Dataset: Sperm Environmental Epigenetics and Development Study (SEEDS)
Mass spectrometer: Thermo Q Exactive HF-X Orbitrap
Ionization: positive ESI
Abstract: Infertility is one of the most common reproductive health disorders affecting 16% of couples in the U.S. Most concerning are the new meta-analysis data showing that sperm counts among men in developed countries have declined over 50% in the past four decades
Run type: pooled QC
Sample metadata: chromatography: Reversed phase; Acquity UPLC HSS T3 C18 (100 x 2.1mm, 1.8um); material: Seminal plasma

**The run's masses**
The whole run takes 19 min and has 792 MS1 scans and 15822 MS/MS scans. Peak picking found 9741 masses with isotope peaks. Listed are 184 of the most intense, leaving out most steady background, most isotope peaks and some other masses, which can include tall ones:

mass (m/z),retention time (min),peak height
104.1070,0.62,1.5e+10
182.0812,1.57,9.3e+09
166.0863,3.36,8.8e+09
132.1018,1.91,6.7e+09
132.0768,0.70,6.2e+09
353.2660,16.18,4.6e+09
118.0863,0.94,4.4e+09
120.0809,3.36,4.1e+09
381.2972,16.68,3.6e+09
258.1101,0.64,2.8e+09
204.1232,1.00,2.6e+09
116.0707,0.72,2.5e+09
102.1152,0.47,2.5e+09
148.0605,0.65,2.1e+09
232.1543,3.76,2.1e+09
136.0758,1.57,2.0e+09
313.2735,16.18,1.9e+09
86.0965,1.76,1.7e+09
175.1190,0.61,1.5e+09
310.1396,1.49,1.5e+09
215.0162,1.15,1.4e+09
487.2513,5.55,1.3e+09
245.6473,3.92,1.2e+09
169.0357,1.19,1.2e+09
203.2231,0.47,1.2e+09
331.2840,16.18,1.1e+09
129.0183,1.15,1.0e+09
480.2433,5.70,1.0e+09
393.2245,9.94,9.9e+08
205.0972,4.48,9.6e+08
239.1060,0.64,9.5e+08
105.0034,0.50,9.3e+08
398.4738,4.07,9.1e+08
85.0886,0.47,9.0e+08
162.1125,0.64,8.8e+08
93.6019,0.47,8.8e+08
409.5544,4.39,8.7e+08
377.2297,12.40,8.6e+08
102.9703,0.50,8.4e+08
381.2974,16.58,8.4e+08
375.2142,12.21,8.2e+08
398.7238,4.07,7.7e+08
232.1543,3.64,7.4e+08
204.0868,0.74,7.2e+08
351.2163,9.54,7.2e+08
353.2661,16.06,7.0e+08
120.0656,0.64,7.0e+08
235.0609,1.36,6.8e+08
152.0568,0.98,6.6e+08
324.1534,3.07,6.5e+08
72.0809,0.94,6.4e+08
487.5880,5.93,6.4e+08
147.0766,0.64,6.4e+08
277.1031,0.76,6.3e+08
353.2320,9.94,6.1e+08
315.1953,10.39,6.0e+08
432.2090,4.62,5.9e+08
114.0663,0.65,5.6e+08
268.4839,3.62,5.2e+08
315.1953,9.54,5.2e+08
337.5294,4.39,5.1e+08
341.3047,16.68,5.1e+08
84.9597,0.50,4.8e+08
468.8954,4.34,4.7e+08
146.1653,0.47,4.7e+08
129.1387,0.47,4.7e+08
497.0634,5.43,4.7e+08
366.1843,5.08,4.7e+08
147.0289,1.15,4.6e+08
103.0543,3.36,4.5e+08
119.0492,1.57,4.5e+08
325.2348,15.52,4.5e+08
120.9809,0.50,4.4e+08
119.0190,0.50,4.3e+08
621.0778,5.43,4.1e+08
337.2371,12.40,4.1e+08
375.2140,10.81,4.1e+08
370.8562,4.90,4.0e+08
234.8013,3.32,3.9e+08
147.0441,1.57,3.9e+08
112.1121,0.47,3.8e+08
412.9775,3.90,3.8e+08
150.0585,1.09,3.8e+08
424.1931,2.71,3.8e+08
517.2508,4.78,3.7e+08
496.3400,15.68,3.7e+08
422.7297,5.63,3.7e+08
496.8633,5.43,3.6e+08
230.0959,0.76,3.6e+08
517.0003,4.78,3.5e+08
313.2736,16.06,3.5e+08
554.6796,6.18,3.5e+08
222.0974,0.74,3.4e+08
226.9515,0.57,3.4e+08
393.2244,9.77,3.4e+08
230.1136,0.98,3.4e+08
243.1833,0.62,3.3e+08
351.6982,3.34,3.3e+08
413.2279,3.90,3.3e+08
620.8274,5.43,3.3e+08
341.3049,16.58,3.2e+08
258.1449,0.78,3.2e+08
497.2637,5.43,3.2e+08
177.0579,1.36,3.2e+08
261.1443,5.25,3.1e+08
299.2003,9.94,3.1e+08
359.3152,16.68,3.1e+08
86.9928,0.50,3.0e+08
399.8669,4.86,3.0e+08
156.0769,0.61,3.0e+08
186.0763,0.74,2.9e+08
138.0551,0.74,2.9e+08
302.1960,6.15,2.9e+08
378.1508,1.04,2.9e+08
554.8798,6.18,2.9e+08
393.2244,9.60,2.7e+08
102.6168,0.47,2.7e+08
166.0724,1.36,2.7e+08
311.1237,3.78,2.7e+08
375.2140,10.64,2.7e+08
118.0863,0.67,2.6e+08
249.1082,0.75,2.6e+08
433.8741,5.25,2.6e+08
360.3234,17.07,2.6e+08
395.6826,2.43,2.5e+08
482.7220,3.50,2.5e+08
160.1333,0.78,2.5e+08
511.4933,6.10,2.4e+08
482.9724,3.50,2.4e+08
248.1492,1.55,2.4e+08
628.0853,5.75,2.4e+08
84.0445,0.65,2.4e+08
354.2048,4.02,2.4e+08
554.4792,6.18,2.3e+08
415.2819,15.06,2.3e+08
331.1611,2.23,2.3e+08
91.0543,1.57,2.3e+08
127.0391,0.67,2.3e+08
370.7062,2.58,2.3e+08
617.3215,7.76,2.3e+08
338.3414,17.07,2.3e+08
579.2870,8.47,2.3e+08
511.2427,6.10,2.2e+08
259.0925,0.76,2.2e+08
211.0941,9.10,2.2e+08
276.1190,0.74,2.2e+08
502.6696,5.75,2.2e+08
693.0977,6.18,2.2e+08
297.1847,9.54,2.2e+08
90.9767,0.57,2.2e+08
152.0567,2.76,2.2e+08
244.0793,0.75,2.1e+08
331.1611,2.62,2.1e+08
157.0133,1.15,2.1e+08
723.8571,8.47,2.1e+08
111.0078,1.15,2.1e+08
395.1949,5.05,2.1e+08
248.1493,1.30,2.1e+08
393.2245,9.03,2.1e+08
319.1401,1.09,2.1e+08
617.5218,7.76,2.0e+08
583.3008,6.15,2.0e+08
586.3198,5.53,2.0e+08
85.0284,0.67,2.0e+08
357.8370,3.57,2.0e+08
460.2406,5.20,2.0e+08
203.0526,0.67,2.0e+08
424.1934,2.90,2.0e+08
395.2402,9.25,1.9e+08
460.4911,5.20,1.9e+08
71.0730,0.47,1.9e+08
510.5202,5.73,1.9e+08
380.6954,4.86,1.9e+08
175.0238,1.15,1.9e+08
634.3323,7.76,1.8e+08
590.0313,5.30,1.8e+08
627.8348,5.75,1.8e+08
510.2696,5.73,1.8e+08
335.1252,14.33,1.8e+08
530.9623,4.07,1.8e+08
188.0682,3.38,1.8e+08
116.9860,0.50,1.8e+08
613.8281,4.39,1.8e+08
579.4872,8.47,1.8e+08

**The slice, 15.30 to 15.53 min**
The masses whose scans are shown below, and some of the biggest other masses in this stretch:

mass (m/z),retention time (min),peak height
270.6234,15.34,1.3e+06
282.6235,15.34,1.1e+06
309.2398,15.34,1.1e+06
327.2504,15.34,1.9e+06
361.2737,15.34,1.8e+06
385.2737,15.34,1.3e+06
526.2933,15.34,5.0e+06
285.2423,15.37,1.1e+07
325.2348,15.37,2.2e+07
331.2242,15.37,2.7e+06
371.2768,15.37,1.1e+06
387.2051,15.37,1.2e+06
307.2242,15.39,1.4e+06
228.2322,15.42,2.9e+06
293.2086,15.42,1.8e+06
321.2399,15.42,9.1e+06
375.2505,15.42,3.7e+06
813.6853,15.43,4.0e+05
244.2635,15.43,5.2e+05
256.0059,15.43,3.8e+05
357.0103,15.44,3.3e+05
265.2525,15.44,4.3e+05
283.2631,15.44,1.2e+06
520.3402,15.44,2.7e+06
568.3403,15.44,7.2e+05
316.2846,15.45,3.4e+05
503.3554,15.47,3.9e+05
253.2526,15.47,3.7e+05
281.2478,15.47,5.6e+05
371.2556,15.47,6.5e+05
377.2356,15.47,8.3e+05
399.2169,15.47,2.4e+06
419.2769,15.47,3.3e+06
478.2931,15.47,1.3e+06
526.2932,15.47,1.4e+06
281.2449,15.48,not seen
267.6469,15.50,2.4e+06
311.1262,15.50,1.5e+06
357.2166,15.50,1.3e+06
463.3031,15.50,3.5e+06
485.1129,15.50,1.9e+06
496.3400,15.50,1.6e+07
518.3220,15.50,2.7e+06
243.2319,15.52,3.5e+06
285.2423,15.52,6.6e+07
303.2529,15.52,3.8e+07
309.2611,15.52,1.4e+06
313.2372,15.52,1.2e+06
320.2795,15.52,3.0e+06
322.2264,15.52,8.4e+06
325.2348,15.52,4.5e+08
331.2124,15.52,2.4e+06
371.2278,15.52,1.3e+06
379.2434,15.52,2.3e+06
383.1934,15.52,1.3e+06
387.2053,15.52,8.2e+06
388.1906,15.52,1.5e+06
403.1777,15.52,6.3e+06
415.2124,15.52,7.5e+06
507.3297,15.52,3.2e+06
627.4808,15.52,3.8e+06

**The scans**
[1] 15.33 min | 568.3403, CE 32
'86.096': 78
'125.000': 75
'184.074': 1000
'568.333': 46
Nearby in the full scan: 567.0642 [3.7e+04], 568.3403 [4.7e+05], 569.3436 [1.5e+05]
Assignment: lysophosphatidylcholine; LPC 22:6; C30H50NO7P; [M+H]+.
Annotated peaks: 184.074: C5H15NO4P+; 125.000: C2H6O4P+; 86.096: C5H12N+

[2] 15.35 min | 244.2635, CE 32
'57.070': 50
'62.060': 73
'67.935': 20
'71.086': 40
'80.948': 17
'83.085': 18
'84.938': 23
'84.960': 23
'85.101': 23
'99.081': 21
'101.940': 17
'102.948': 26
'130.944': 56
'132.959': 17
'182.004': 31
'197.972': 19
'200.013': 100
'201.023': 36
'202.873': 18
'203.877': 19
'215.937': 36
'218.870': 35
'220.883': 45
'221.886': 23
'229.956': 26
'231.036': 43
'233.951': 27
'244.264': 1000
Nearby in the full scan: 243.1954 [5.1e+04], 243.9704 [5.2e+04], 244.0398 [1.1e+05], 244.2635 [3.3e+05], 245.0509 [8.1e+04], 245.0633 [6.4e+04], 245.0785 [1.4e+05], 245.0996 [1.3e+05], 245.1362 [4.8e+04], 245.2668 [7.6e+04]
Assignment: Ion C15H34NO+, likely [M+H]+ of C15H33NO; structure open.

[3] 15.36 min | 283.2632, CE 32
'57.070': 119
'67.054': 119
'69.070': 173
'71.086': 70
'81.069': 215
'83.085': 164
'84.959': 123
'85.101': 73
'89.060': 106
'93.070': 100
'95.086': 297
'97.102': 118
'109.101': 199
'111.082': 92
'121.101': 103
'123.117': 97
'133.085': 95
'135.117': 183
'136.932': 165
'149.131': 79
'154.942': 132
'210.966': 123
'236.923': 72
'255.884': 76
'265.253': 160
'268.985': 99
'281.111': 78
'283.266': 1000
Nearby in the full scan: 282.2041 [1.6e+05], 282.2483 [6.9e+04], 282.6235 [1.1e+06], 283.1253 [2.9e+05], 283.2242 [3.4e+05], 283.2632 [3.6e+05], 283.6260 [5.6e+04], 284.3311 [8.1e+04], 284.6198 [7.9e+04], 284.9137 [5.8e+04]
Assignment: Precursor loses H2O to 265.253. Low-mass fragments fit 123.117 C9H15+, 97.102 C7H13+, 95.086 C7H11+, 89.060 C4H9O2+, 85.101 C6H13+, 83.085 C6H11+, 81.069 C6H9+, 71.086 C5H11+, 69.070 C5H9+, 67.054 C5H7+, 57.070 C4H9+. Commonly read as 89.060 (polyethylene glycol unit), though other structures fit. No confident formula. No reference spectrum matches. The spectrum may be mixed.

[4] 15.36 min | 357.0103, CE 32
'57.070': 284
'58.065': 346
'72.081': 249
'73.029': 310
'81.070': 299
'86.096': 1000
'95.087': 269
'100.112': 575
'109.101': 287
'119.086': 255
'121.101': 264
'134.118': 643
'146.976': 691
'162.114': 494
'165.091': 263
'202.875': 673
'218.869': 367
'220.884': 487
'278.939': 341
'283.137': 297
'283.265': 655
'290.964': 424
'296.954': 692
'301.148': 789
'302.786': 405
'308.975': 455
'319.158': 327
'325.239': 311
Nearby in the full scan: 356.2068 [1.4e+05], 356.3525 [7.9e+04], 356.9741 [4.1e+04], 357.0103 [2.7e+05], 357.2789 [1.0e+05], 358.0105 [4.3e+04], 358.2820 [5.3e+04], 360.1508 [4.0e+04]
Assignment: Likely inorganic or metal-containing ion. This scan alone may not settle the call.

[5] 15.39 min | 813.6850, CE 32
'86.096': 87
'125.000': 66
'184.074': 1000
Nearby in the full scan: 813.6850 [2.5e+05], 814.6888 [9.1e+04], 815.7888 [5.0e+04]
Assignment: SM 42:2;O2, C47H93N2O6P, [M+H]+; sphingomyelin by its class-specific fragments. Sum composition; the individual chains are not resolved.
Annotated peaks: 184.074: C5H15NO4P+; 125.000: C2H6O4P+; 86.096: C5H12N+

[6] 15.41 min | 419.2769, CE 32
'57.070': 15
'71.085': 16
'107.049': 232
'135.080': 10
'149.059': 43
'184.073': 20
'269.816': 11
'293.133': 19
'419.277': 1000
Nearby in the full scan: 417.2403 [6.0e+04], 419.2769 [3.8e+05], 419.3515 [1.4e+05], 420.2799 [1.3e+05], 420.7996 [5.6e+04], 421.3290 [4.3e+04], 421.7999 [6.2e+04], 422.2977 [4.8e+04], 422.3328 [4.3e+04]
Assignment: Ion formula probably C23H40NaO5+. Another ion of the same compound would help confirm this.
Annotated peaks: 419.277: C23H40NaO5+ precursor; 149.059: C9H9O2+; 135.080: C9H11O+; 107.049: C7H7O+; 71.085: C5H11+; 57.070: C4H9+

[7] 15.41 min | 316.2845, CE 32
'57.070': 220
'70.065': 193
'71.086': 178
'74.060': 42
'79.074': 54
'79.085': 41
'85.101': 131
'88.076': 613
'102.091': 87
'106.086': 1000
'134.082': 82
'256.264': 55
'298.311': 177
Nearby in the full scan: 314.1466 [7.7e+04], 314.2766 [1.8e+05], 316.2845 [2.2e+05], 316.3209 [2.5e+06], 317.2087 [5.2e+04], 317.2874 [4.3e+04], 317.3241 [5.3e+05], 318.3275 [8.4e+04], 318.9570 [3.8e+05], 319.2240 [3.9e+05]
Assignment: Ion C18H38NO3+, likely [M+H]+ of C18H37NO3; structure open. The spectrum may be mixed.
Annotated peaks: 256.264: C16H34NO+ (loss of C2H4O2); 134.082: C5H12NO3+; 106.086: C4H12NO2+; 102.091: C5H12NO+; 88.076: C4H10NO+; 85.101: C6H13+; 74.060: C3H8NO+; 71.086: C5H11+; 70.065: C4H8N+; 57.070: C4H9+
Chance of each structure for C18H37NO3 [M+H]+: 0.25 N,N-bis(2-hydroxyethyl)tetradecanamide, CCCCCCCCCCCCCC(=O)N(CCO)CCO; 0.75 other

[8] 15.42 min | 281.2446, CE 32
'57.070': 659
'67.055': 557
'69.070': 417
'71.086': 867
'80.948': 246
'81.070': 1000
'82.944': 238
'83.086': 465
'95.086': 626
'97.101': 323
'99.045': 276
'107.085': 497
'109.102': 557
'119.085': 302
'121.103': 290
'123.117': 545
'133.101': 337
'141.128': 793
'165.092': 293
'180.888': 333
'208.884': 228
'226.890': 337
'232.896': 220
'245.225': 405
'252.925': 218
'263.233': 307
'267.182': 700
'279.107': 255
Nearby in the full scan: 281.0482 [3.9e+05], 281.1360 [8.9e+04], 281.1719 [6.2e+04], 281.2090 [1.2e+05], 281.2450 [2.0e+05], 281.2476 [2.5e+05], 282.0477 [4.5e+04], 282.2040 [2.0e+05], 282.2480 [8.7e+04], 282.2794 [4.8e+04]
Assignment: Possibly a dimer of the ion at 141.128. Precursor loses H2O to 263.233, 2 H2O to 245.225. Low-mass fragments fit 81.070 C6H9+, 71.086 C5H11+, 69.070 C5H9+, 67.055 C5H7+, 57.070 C4H9+. No confident formula. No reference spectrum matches. The spectrum may be mixed.

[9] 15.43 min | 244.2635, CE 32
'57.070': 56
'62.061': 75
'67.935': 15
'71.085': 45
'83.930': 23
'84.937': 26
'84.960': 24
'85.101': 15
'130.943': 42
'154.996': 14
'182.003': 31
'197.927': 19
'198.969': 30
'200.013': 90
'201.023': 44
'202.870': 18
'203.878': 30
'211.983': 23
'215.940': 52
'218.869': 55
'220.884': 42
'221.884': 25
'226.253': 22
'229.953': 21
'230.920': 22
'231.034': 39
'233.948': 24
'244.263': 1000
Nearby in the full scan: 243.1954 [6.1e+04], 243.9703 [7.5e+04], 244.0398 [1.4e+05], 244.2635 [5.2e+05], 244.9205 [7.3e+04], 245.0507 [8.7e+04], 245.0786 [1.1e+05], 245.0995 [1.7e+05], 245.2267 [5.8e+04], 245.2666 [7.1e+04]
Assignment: Ion C15H34NO+, likely [M+H]+ of C15H33NO; structure open.

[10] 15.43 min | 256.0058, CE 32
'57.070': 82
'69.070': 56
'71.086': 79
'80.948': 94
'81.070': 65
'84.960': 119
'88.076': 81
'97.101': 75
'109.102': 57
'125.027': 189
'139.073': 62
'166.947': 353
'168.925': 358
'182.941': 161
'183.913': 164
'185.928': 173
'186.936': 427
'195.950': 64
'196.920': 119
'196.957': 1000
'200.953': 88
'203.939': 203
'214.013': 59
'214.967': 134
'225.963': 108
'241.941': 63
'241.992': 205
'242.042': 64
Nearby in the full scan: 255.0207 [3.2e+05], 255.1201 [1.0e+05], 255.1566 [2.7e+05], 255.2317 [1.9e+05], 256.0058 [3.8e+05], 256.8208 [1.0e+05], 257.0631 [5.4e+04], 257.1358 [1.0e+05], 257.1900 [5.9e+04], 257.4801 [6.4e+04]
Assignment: Likely inorganic or metal-containing ion.

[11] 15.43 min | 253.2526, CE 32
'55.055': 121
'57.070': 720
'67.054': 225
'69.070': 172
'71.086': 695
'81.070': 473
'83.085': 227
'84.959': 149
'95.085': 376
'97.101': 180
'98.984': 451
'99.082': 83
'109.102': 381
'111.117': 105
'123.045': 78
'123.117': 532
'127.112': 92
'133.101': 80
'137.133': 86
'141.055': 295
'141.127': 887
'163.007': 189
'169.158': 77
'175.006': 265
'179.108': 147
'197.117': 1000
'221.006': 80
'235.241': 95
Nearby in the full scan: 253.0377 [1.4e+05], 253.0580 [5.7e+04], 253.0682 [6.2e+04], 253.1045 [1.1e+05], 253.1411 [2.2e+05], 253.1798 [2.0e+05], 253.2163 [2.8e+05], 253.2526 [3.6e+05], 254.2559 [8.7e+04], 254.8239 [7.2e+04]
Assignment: Ion formula C17H33O+; adduct and structure open. The spectrum may be mixed.
Annotated peaks: 141.127: C9H17O+; 137.133: C10H17+; 127.112: C8H15O+; 123.117: C9H15+; 111.117: C8H15+; 109.102: C8H13+; 97.101: C7H13+; 95.085: C7H11+; 83.085: C6H11+; 81.070: C6H9+; 71.086: C5H11+; 69.070: C5H9+; 67.054: C5H7+; 57.070: C4H9+; 55.055: C4H7+

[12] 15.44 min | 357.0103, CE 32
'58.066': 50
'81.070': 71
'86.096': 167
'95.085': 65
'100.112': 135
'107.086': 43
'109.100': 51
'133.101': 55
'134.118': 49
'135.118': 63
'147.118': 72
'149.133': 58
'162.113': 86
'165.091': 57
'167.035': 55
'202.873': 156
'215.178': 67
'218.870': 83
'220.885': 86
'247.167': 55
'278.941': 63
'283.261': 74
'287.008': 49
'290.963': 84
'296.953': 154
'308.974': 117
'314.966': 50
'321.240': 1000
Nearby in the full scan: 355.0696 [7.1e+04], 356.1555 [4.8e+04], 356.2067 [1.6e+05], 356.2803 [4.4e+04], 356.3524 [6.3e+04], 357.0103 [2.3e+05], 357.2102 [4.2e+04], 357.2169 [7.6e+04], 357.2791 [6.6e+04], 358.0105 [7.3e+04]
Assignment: Likely inorganic or metal-containing ion. This scan alone may not settle the call. The spectrum may be mixed.

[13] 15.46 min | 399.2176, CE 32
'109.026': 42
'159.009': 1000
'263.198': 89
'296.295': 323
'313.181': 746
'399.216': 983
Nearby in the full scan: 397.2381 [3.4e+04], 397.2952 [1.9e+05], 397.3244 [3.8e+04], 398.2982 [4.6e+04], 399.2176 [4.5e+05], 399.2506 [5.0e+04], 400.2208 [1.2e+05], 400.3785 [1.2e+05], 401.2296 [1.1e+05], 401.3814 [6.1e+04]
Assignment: Ion formula probably C19H36NaO5S+. This scan alone may not settle the call.
Annotated peaks: 399.216: C19H36NaO5S+ precursor; 313.181: C15H30NaO3S+ (loss of C4H6O2); 263.198: C15H28NaO2+; 109.026: C4H6NaO2+

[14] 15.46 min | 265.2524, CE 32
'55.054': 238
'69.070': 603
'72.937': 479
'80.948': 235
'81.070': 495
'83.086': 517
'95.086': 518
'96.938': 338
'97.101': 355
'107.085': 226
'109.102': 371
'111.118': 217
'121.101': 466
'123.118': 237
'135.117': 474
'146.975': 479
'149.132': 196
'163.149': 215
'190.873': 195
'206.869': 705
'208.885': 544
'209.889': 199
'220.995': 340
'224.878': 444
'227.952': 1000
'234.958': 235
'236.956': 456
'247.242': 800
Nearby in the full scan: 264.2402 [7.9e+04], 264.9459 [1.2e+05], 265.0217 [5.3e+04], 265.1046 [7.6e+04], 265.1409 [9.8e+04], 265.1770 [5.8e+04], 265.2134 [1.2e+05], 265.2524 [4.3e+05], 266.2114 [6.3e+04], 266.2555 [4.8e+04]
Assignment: Precursor loses H2O to 247.242. Low-mass fragments fit 135.117 C10H15+, 121.101 C9H13+, 109.102 C8H13+, 97.101 C7H13+, 95.086 C7H11+, 83.086 C6H11+, 81.070 C6H9+, 69.070 C5H9+, 55.054 C4H7+. No confident formula. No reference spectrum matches. The spectrum may be mixed.

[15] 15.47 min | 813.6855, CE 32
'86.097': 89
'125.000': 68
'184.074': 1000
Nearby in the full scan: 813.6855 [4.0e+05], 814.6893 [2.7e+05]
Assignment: Fragments are those of a sphingomyelin. Mass fits SM 42:2;O2, C47H93N2O6P, as [M+H]+. Only the total of carbons and double bonds is known.
Annotated peaks: 184.074: C5H15NO4P+; 125.000: C2H6O4P+; 86.097: C5H12N+

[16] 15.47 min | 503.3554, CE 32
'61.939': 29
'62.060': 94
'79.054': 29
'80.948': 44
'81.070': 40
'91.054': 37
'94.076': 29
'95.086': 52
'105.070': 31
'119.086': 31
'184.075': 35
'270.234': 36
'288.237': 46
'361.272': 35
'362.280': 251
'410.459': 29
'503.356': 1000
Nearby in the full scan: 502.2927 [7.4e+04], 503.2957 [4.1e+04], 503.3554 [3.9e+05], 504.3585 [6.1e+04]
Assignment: Low-mass fragments fit 105.070 C8H9+, 95.086 C7H11+, 91.054 C7H7+, 81.070 C6H9+, 79.054 C6H7+, 62.060 C2H8NO+. No confident formula. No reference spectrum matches.

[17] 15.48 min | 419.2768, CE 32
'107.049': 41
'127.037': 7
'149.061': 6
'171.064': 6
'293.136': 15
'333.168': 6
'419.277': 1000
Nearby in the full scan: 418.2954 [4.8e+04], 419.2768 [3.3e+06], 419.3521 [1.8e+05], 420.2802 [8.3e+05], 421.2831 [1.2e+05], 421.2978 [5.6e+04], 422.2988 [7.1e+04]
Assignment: Low-mass fragments fit 107.049 C7H7O+. No confident formula. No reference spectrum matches.

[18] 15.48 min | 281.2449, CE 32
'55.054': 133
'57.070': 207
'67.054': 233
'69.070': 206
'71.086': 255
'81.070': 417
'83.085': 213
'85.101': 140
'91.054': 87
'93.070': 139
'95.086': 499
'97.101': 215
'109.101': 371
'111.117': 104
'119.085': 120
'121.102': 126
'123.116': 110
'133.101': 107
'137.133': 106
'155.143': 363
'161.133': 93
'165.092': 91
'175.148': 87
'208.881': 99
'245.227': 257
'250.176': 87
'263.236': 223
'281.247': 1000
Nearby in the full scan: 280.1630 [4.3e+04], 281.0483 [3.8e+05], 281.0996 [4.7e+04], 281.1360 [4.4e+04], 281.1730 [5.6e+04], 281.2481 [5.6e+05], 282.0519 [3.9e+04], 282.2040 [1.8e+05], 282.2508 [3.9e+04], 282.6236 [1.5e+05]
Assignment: Low-mass fragments fit 85.101 C6H13+, 81.070 C6H9+, 71.086 C5H11+, 69.070 C5H9+, 67.054 C5H7+, 57.070 C4H9+, 55.054 C4H7+. Formula candidates: C16H34NaO2+ 0.12. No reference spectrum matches.

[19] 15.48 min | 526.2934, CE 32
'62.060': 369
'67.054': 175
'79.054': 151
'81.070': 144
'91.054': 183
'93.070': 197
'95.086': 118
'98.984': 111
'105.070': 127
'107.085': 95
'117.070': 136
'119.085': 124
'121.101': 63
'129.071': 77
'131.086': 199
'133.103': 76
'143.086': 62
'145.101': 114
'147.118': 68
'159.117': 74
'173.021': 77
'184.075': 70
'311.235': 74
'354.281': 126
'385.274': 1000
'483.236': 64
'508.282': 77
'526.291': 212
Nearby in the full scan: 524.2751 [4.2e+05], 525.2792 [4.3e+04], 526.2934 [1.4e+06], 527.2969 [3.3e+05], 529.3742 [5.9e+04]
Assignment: Ion formula C27H45NO7P+; adduct and structure open. Class: Glycerophospholipids.
Annotated peaks: 526.291: C27H45NO7P+ precursor; 508.282: C27H43NO6P+ (loss of H2O); 385.274: C25H37O3+; 354.281: C24H36NO+; 311.235: C15H36O4P+; 184.075: C12H10NO+; 173.021: C3H10O6P+; 159.117: C12H15+; 145.101: C11H13+; 143.086: C11H11+; 131.086: C10H11+; 121.101: C9H13+; 119.085: C9H11+; 117.070: C9H9+; 107.085: C8H11+; 105.070: C8H9+; 98.984: H4O4P+; 95.086: C7H11+; 93.070: C7H9+; 91.054: C7H7+; 81.070: C6H9+; 79.054: C6H7+; 67.054: C5H7+; 62.060: C2H8NO+

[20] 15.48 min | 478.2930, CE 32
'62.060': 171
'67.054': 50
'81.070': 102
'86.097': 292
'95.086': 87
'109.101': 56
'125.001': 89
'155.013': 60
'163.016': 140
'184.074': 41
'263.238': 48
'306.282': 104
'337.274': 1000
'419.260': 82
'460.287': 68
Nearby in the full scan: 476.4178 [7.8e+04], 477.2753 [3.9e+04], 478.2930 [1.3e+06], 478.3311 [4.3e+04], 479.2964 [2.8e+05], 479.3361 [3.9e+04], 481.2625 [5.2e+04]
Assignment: [M+H]+ of LPE 18:2, C23H44NO7P (rule-based lipid annotation).
Annotated peaks: 337.274: C21H37O3+; 163.016: C5H8O4P+; 109.101: C8H13+; 95.086: C7H11+; 81.070: C6H9+; 67.054: C5H7+; 62.060: C2H8NO+

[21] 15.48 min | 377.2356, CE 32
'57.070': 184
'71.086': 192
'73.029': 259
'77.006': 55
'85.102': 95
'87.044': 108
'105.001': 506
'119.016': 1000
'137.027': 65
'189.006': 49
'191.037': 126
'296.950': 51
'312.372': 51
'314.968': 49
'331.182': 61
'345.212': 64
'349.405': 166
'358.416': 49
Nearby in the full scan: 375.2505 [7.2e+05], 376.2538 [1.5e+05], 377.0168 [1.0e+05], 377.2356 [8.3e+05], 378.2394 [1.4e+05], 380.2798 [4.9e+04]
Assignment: Ion C19H37O5S+, likely [M+H]+ of C19H36O5S; structure open.
Annotated peaks: 191.037: C7H11O4S+; 137.027: C4H9O3S+; 119.016: C4H7O2S+; 105.001: C3H5O2S+; 87.044: C4H7O2+; 85.102: C6H13+; 77.006: C2H5OS+; 73.029: C3H5O2+; 71.086: C5H11+; 57.070: C4H9+

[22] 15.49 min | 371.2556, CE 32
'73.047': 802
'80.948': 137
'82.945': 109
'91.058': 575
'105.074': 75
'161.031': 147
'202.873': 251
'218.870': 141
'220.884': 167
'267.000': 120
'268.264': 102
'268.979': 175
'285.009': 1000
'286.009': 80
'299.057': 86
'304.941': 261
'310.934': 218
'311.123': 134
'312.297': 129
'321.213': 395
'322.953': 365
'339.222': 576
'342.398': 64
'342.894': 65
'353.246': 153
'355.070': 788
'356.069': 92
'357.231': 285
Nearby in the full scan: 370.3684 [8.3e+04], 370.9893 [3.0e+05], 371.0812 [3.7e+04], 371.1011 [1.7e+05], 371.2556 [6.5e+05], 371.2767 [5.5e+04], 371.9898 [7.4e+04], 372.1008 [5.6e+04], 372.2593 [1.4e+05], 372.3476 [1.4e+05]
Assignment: Likely siloxane background ion.

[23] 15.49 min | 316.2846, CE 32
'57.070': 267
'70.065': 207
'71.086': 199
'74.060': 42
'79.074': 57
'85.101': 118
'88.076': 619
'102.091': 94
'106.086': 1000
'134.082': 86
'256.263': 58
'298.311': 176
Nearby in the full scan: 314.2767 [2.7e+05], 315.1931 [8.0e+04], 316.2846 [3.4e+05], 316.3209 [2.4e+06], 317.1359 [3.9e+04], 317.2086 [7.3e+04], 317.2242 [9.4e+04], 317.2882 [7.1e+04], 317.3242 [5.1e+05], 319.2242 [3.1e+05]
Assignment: Ion C18H38NO3+, likely [M+H]+ of C18H37NO3; structure open. The spectrum may be mixed.
Annotated peaks: 256.263: C16H34NO+ (loss of C2H4O2); 134.082: C5H12NO3+; 106.086: C4H12NO2+; 102.091: C5H12NO+; 88.076: C4H10NO+; 85.101: C6H13+; 74.060: C3H8NO+; 71.086: C5H11+; 70.065: C4H8N+; 57.070: C4H9+
Chance of each structure for C18H37NO3 [M+H]+: 0.25 N,N-bis(2-hydroxyethyl)tetradecanamide, CCCCCCCCCCCCCC(=O)N(CCO)CCO; 0.75 other

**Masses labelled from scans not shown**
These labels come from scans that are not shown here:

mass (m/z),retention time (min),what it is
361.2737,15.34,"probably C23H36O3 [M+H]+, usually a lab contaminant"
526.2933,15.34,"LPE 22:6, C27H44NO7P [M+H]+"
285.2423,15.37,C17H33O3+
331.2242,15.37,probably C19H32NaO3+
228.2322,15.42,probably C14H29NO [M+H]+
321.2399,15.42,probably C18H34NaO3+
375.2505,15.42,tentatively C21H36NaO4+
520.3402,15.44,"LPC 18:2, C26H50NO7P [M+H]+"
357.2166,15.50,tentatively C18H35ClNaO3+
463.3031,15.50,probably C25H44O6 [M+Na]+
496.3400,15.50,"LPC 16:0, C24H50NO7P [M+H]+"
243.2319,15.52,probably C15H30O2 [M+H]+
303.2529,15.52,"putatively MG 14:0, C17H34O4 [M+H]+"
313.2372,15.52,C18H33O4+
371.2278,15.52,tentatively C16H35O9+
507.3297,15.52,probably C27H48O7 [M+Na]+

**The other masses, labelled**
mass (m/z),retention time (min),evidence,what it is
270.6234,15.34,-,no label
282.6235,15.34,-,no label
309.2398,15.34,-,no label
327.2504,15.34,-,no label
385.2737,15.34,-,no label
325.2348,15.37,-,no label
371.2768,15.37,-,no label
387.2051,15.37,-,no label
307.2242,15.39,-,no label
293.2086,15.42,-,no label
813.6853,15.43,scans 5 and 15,"SM 42:2;O2, C47H93N2O6P [M+H]+"
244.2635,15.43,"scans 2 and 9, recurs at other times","probably C15H33NO [M+H]+ (perhaps background, or a peak's tail)"
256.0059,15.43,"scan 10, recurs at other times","probably an inorganic or metal-containing ion (perhaps background, or a peak's tail)"
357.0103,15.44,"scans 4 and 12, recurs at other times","probably an inorganic or metal-containing ion (perhaps background, or a peak's tail)"
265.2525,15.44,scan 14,no label
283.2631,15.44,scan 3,no label
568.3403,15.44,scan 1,"LPC 22:6, C30H50NO7P [M+H]+"
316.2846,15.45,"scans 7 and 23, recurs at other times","probably C18H37NO3 [M+H]+ (the spectrum may be mixed) (perhaps background, or a peak's tail)"
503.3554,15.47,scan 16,no label
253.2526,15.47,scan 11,C17H33O+ (the spectrum may be mixed)
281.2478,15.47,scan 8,no label
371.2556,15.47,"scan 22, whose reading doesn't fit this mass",no label
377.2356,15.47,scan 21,probably C19H36O5S [M+H]+
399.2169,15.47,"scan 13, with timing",probably [M+Na]+ of the molecule that gives 377.2356 (C19H36O5S)
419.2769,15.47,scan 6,tentatively C23H40NaO5+
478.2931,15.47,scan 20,"LPE 18:2, C23H44NO7P [M+H]+"
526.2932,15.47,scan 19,C27H45NO7P+
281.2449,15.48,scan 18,no label
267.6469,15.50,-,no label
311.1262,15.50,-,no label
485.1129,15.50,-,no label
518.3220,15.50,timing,probably [M+Na]+ of the molecule that gives 496.3400 (LPC 16:0)
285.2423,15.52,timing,probably [M+H-H2O]+ of the molecule that gives 303.2529 (putatively MG 14:0)
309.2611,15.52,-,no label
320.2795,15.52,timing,probably [M+NH4]+ of the molecule that gives 303.2529 (putatively MG 14:0)
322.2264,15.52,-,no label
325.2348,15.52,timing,probably [M+Na]+ of the molecule that gives 303.2529 (putatively MG 14:0)
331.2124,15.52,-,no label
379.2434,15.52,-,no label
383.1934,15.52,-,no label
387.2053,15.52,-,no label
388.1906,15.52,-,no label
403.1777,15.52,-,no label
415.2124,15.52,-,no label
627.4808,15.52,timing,probably [2M+Na]+ of the molecule that gives 303.2529 (putatively MG 14:0)

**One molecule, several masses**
- At 15.47 min, 2 masses probably come from one molecule, C19H36O5S: 377.2356 [M+H]+ and 399.2169 [M+Na]+.
- At 15.50 min, 2 masses probably come from one molecule, LPC 16:0 (C24H50NO7P): 496.3400 [M+H]+ and 518.3220 [M+Na]+.
- At 15.52 min, 5 masses probably come from one molecule, putatively MG 14:0 (C17H34O4): 303.2529 [M+H]+, 325.2348 [M+Na]+, 320.2795 [M+NH4]+, 285.2423 [M+H-H2O]+ and 627.4808 [2M+Na]+.